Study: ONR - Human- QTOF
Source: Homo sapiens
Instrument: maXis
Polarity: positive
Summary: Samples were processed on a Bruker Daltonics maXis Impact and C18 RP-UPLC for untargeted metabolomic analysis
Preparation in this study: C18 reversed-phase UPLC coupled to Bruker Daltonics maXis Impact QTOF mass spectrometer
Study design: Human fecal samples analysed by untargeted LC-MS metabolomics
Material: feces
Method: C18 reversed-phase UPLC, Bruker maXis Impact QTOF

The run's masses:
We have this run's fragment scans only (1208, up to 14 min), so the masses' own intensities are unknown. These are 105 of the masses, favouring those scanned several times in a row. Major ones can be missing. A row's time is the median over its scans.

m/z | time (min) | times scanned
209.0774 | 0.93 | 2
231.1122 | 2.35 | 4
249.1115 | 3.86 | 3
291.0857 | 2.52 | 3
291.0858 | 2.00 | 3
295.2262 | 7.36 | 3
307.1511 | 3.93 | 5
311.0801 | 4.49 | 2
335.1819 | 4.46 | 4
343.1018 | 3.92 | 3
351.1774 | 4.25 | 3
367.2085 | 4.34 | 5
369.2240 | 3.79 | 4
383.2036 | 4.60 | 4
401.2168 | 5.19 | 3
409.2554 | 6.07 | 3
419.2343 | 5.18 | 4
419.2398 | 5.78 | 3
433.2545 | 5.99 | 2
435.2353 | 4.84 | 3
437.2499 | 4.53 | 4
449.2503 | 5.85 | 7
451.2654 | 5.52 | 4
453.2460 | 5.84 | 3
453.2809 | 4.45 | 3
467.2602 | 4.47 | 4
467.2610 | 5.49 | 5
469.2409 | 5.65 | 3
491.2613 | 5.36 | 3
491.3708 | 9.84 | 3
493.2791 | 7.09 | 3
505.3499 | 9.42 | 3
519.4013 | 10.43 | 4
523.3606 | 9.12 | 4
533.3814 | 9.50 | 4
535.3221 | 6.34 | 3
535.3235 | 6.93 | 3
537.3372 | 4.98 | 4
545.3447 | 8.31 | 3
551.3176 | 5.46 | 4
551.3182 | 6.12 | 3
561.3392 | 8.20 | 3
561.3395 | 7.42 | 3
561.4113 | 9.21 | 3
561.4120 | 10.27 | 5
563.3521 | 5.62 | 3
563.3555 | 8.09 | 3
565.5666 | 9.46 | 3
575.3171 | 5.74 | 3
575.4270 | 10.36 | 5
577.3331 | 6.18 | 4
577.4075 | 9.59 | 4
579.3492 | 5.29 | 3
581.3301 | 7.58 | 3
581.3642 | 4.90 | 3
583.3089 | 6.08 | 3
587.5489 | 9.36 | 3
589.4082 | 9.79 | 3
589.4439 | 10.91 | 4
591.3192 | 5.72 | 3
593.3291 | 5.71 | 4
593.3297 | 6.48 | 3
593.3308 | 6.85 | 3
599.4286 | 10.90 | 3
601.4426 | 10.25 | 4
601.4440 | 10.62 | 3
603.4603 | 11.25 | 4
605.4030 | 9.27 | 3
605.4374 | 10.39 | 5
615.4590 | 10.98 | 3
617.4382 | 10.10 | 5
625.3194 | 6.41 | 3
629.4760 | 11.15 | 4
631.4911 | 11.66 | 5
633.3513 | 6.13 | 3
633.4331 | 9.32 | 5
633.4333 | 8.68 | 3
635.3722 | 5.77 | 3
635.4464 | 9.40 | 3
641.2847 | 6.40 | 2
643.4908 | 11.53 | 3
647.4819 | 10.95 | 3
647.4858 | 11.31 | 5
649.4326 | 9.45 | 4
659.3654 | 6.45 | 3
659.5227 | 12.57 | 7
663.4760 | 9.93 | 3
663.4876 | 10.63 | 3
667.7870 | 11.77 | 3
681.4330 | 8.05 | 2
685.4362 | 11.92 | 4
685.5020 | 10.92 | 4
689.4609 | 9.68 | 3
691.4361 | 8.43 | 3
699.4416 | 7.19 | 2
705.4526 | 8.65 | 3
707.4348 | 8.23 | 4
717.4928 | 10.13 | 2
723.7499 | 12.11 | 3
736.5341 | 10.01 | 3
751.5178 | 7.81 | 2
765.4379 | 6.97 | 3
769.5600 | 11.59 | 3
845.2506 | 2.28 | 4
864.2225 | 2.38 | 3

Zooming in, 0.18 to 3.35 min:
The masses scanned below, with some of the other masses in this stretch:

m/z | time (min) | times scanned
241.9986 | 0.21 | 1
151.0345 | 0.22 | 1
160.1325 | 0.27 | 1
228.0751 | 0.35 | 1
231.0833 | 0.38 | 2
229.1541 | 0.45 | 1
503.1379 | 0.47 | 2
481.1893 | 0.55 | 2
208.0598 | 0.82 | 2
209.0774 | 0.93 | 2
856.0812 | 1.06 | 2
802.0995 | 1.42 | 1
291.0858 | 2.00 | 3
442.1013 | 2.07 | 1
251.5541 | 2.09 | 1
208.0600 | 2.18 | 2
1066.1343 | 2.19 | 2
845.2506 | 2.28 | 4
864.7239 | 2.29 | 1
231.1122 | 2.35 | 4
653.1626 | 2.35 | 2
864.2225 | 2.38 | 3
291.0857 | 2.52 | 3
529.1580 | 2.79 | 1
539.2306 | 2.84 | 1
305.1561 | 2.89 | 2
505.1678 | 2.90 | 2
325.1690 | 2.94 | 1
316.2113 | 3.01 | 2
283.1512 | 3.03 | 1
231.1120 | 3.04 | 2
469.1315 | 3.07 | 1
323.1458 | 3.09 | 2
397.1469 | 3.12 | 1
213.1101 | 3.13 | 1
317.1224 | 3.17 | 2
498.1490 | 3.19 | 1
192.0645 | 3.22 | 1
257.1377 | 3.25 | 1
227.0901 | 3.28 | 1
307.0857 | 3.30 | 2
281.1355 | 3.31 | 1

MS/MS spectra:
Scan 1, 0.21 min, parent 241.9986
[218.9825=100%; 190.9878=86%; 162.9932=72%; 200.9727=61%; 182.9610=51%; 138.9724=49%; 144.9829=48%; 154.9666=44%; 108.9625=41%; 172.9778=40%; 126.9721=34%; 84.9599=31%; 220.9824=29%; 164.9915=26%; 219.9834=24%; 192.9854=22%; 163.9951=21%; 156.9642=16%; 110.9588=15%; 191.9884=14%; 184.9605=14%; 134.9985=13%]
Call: Reads as inorganic or metal-containing ion.

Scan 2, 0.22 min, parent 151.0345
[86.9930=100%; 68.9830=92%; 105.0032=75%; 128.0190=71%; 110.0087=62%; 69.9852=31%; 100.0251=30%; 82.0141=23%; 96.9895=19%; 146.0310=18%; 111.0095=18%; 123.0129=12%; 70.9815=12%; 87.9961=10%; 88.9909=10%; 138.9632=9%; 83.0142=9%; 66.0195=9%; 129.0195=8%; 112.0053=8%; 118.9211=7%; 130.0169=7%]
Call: Reads as magnesium adduct ion (MgC5H7N2O2+).

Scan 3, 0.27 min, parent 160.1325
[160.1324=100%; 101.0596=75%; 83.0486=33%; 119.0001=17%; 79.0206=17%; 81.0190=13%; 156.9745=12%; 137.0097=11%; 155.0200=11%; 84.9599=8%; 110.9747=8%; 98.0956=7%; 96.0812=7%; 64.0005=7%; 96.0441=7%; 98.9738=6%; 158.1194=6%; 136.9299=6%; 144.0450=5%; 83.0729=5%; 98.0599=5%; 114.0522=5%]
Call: Best ion formula, uncertain: C8H18NO2+.
Peaks:
- 83.0486 C5H7O+
- 96.0812 C6H10N+
- 98.0599 C5H8NO+
- 98.0956 C6H12N+ loss of C2H6O2
- 101.0596 C5H9O2+ loss of C3H9N
- 160.1324 C8H18NO2+ precursor

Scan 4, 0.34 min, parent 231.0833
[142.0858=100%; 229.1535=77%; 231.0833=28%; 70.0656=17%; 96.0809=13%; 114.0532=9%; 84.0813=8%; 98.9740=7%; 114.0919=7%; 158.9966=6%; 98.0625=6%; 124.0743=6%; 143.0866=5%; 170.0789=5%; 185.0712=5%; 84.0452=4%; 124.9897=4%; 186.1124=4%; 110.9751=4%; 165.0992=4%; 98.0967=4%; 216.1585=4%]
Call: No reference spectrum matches. No confident formula.

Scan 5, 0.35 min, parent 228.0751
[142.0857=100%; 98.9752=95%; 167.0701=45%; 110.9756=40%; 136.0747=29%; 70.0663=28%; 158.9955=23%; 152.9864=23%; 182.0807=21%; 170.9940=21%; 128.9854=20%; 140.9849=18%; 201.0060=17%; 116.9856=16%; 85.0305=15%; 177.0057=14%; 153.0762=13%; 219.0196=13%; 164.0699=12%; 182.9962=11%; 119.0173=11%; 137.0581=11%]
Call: Reads as calcium adduct ion (CaC5H18NO6+).

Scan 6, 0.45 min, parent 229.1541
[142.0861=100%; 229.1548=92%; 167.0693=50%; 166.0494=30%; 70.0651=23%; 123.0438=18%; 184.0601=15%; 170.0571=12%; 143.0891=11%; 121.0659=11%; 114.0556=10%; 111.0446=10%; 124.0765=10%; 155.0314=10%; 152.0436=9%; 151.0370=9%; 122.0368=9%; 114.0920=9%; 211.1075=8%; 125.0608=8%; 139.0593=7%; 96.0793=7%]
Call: Likely formula C11H20N2O3 ([M+H]+, ion C11H21N2O3+).
Peaks:
- 70.0651 C4H8N+ loss of C7H13NO3
- 111.0446 C6H7O2+ loss of C5H14N2O
- 114.0556 C5H8NO2+ loss of C6H13NO
- 123.0438 C7H7O2+
- 142.0861 C7H12NO2+ loss of C4H9NO
- 229.1548 C11H21N2O3+ precursor

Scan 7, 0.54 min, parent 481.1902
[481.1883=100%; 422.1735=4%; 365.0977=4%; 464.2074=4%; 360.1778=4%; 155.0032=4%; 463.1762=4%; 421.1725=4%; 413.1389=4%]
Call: Best ion formula, uncertain: C18H34NaO13+. A better scan would help confirm this.
Peaks:
- 360.1778 C17H28O8+•
- 463.1762 C18H32NaO12+ loss of H2O
- 481.1883 C18H34NaO13+ precursor

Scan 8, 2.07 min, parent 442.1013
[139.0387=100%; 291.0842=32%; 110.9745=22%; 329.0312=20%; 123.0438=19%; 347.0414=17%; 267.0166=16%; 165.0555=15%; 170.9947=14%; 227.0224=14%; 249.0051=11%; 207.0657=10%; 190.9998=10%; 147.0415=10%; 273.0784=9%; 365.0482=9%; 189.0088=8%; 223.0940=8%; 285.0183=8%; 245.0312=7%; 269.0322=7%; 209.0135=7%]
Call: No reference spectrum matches. No confident formula. Fragments with one fitting formula: 139.0387 C7H7O3+, 123.0438 C7H7O2+.

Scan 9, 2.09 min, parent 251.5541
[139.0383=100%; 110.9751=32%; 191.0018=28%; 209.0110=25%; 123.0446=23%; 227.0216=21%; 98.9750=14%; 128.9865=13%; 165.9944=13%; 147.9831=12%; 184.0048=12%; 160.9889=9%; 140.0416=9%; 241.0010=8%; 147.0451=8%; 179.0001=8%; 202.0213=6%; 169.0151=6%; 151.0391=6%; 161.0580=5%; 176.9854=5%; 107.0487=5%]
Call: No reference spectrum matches. No confident formula.

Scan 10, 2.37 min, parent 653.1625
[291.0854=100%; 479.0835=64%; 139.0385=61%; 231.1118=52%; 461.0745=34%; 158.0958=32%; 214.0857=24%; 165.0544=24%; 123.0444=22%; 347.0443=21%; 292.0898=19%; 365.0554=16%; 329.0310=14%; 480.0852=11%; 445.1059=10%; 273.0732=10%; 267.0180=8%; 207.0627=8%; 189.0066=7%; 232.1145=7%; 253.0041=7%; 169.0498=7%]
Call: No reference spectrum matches. No confident formula. Fragments with one fitting formula: 158.0958 C11H12N+, 139.0385 C7H7O3+.

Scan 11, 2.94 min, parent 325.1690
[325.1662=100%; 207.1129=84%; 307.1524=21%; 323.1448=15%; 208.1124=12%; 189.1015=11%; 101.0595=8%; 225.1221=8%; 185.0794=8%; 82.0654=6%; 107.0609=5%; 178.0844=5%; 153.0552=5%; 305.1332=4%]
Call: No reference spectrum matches. No confident formula. Fragments with one fitting formula: 101.0595 C5H9O2+, 82.0654 C5H8N+.

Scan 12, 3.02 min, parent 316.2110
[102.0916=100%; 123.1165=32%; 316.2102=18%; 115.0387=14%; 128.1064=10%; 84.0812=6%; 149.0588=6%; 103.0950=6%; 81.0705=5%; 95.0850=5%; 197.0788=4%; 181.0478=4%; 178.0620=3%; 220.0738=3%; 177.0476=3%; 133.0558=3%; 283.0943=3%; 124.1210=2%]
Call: Likely formula C16H29NO5 ([M+H]+, ion C16H30NO5+). Likely class: Fatty Acyls.
Possible structures for C16H29NO5 [M+H]+ (probability):
- COC(=O)CCC(=O)OCCN1C(C)(C)CC(O)CC1(C)C (11%)
- CC1(C)CC(OC(=O)CCCC(=O)O)CC(C)(C)N1CCO (in silico) (3%)
- COC(=O)CCC(=O)OC1CC(C)(C)N(CCO)C(C)(C)C1 (in silico) (3%)
- other (83%)
Peaks:
- 81.0705 C6H9+
- 84.0812 C5H10N+
- 95.0850 C7H11+
- 102.0916 C5H12NO+
- 115.0387 C5H7O3+
- 123.1165 C9H15+ loss of C7H15NO5
- 128.1064 C7H14NO+ loss of C9H16O4
- 149.0588 C9H9O2+
- 316.2102 C16H30NO5+ precursor

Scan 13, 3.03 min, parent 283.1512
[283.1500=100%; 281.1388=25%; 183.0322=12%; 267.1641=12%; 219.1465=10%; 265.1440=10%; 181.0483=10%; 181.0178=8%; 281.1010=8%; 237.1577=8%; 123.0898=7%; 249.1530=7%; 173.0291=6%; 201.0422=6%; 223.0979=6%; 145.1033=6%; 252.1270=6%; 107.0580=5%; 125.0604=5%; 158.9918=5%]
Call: Best ion formula, uncertain: C13H24NaO5+. A better scan would help confirm this.

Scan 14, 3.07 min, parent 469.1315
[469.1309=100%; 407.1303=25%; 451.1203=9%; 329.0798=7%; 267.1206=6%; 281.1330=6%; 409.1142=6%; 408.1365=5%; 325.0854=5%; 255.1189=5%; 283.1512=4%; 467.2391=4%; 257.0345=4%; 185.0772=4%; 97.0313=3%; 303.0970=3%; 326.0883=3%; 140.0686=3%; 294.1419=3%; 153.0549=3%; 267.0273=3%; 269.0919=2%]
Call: Ion formula C19H26NaO12+; adduct and structure open. A better scan would help confirm this.
Peaks:
- 153.0549 C8H9O3+
- 185.0772 C7H14NaO4+
- 255.1189 C11H20NaO5+
- 267.1206 C12H20NaO5+
- 407.1303 C18H24NaO9+ loss of CH2O3
- 451.1203 C19H24NaO11+ loss of H2O
- 469.1309 C19H26NaO12+ precursor

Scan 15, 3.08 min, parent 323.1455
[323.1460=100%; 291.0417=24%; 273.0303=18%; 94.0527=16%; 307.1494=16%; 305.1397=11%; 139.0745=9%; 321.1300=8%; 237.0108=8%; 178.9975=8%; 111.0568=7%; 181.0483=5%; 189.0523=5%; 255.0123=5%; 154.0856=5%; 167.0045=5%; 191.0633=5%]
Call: Best ion formula, uncertain: C15H24NaO6+. A better scan would help confirm this.

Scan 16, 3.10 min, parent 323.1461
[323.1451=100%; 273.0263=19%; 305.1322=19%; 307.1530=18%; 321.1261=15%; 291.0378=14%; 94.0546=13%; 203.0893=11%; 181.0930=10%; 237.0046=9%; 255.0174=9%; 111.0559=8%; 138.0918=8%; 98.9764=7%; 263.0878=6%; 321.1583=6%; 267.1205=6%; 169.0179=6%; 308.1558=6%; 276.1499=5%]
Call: Best ion formula, uncertain: C15H24NaO6+. A better scan would help confirm this.

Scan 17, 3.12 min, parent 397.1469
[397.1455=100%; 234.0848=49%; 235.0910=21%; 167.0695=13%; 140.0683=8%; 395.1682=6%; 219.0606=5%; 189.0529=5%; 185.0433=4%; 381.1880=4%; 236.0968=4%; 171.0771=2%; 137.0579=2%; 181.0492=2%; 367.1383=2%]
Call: Likely formula C17H26O9 ([M+Na]+, ion C17H26NaO9+). A better scan would help confirm this.
Possible structures for C17H26O9 [M+Na]+ (probability):
- Dihydrosyringin, COc1cc(CCCO)cc(OC)c1OC1OC(CO)C(O)C(O)C1O (19%)
- other (81%)
Peaks:
- 137.0579 C6H10NaO2+
- 167.0695 C9H11O3+
- 171.0771 C10H12NaO+
- 181.0492 C9H9O4+
- 185.0433 C8H9O5+
- 234.0848 C11H15NaO4+•
- 397.1455 C17H26NaO9+ precursor

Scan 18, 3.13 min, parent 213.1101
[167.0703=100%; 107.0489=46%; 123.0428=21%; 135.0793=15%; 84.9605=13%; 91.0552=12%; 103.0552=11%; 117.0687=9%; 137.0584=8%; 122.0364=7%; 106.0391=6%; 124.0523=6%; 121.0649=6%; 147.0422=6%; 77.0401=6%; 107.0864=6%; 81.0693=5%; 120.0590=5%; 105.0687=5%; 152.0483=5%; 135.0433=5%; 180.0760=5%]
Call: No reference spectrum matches. No confident formula. Fragments with one fitting formula: 167.0703 C9H11O3+, 107.0489 C7H7O+, 106.0391 C5H4N3+, 81.0693 C6H9+.

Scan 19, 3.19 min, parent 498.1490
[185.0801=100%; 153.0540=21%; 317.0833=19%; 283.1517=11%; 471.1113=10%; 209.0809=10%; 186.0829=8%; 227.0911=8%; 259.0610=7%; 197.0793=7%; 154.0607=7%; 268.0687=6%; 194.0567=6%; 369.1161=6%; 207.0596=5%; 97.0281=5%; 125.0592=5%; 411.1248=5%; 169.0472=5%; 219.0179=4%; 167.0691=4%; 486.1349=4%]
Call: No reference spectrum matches. No confident formula. Fragments with one fitting formula: 154.0607 C6H8N3O2+, 153.0540 C8H9O3+, 125.0592 C7H9O2+, 97.0281 C5H5O2+.

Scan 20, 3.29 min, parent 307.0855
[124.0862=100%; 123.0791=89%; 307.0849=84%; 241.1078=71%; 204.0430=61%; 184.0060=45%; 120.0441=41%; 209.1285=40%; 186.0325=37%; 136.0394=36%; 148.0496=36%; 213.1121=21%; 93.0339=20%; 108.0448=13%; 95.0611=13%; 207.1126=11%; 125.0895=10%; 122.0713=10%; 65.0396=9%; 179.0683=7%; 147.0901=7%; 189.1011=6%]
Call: [M+H]+ of C13H14N4O3S, probably Cc1cc(C)nc(NS(=O)(=O)c2ccc(NC=O)cc2)n1. Likely class: Benzene and substituted derivatives.
Possible structures for C13H14N4O3S [M+H]+ (probability):
- Cc1cc(C)nc(NS(=O)(=O)c2ccc(NC=O)cc2)n1 (71%)
- other (29%)
Peaks:
- 93.0339 C6H5O+
- 108.0448 C6H6NO+ loss of C7H9N3O2S
- 120.0441 C7H6NO+ (piece *c1ccc(NC=O)cc1)
- 122.0713 C6H8N3+ (piece *Nc1nc(C)cc(C)n1)
- 123.0791 C6H9N3+•
- 124.0862 C6H10N3+ (piece *Nc1nc(C)cc(C)n1)
- 136.0394 C7H6NO2+ loss of C6H9N3OS
- 148.0496 C7H6N3O+ loss of C6H9NO2S
- 184.0060 C7H6NO3S+ (piece *S(=O)(=O)c1ccc(NC=O)cc1)
- 186.0325 C6H8N3O2S+ (piece *S(=O)(=O)Nc1nc(C)cc(C)n1)
- 189.1011 C11H13N2O+ loss of C2H2N2O2S
- 204.0430 C6H10N3O3S+ loss of C7H5N
- 207.1126 C11H15N2O2+ loss of C2N2OS
- 213.1121 C12H13N4+ loss of CH2O3S
- 241.1078 C13H13N4O+ loss of H2O2S
- 307.0849 C13H15N4O3S+ precursor

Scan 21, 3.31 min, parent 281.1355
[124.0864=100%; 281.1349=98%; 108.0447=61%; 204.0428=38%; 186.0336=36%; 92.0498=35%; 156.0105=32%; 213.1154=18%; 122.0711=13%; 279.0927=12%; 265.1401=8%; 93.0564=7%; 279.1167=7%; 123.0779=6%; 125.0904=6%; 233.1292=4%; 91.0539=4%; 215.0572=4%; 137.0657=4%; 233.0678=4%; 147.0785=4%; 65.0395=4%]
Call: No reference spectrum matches. No confident formula. Fragments with one fitting formula: 124.0864 C6H10N3+, 122.0711 C6H8N3+.

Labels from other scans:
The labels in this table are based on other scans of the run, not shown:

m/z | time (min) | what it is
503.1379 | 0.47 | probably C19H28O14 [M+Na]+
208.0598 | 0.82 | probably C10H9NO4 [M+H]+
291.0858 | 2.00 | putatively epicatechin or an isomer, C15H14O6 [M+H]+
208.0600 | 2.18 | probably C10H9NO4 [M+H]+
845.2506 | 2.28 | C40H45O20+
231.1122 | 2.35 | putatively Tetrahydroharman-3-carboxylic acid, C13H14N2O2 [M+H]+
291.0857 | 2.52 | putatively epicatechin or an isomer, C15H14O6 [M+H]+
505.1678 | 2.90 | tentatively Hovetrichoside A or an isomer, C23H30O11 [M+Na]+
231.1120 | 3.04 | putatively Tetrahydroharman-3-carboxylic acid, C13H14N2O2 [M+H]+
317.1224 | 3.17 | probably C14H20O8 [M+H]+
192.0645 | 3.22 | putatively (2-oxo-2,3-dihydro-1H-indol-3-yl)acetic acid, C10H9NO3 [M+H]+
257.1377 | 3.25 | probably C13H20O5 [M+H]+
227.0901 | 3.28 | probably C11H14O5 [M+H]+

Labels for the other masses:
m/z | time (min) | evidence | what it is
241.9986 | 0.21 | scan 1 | probably an inorganic or metal-containing ion
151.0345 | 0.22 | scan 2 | probably a magnesium adduct ion
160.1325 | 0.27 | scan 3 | tentatively C8H18NO2+
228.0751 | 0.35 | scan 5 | probably a calcium adduct ion
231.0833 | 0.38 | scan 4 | not assigned
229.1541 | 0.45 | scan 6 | probably C11H20N2O3 [M+H]+
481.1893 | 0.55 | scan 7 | tentatively C18H34NaO13+
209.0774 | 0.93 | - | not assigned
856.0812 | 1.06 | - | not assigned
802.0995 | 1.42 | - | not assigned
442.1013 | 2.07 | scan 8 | not assigned
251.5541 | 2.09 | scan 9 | not assigned
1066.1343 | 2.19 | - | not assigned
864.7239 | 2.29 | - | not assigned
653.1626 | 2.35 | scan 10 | not assigned
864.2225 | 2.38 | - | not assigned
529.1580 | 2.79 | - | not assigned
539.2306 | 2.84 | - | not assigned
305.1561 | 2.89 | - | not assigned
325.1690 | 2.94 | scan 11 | not assigned
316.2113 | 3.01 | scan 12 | probably C16H29NO5 [M+H]+
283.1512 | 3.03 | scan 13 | tentatively C13H24NaO5+
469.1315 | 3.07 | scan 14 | probably C19H26NaO12+
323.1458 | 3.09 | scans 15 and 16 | tentatively C15H24NaO6+
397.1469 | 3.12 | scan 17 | probably C17H26O9 [M+Na]+
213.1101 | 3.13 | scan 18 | not assigned
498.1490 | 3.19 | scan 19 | not assigned
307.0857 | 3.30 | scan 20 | likely Cc1cc(C)nc(NS(=O)(=O)c2ccc(NC=O)cc2)n1, C13H14N4O3S [M+H]+
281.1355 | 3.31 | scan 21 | not assigned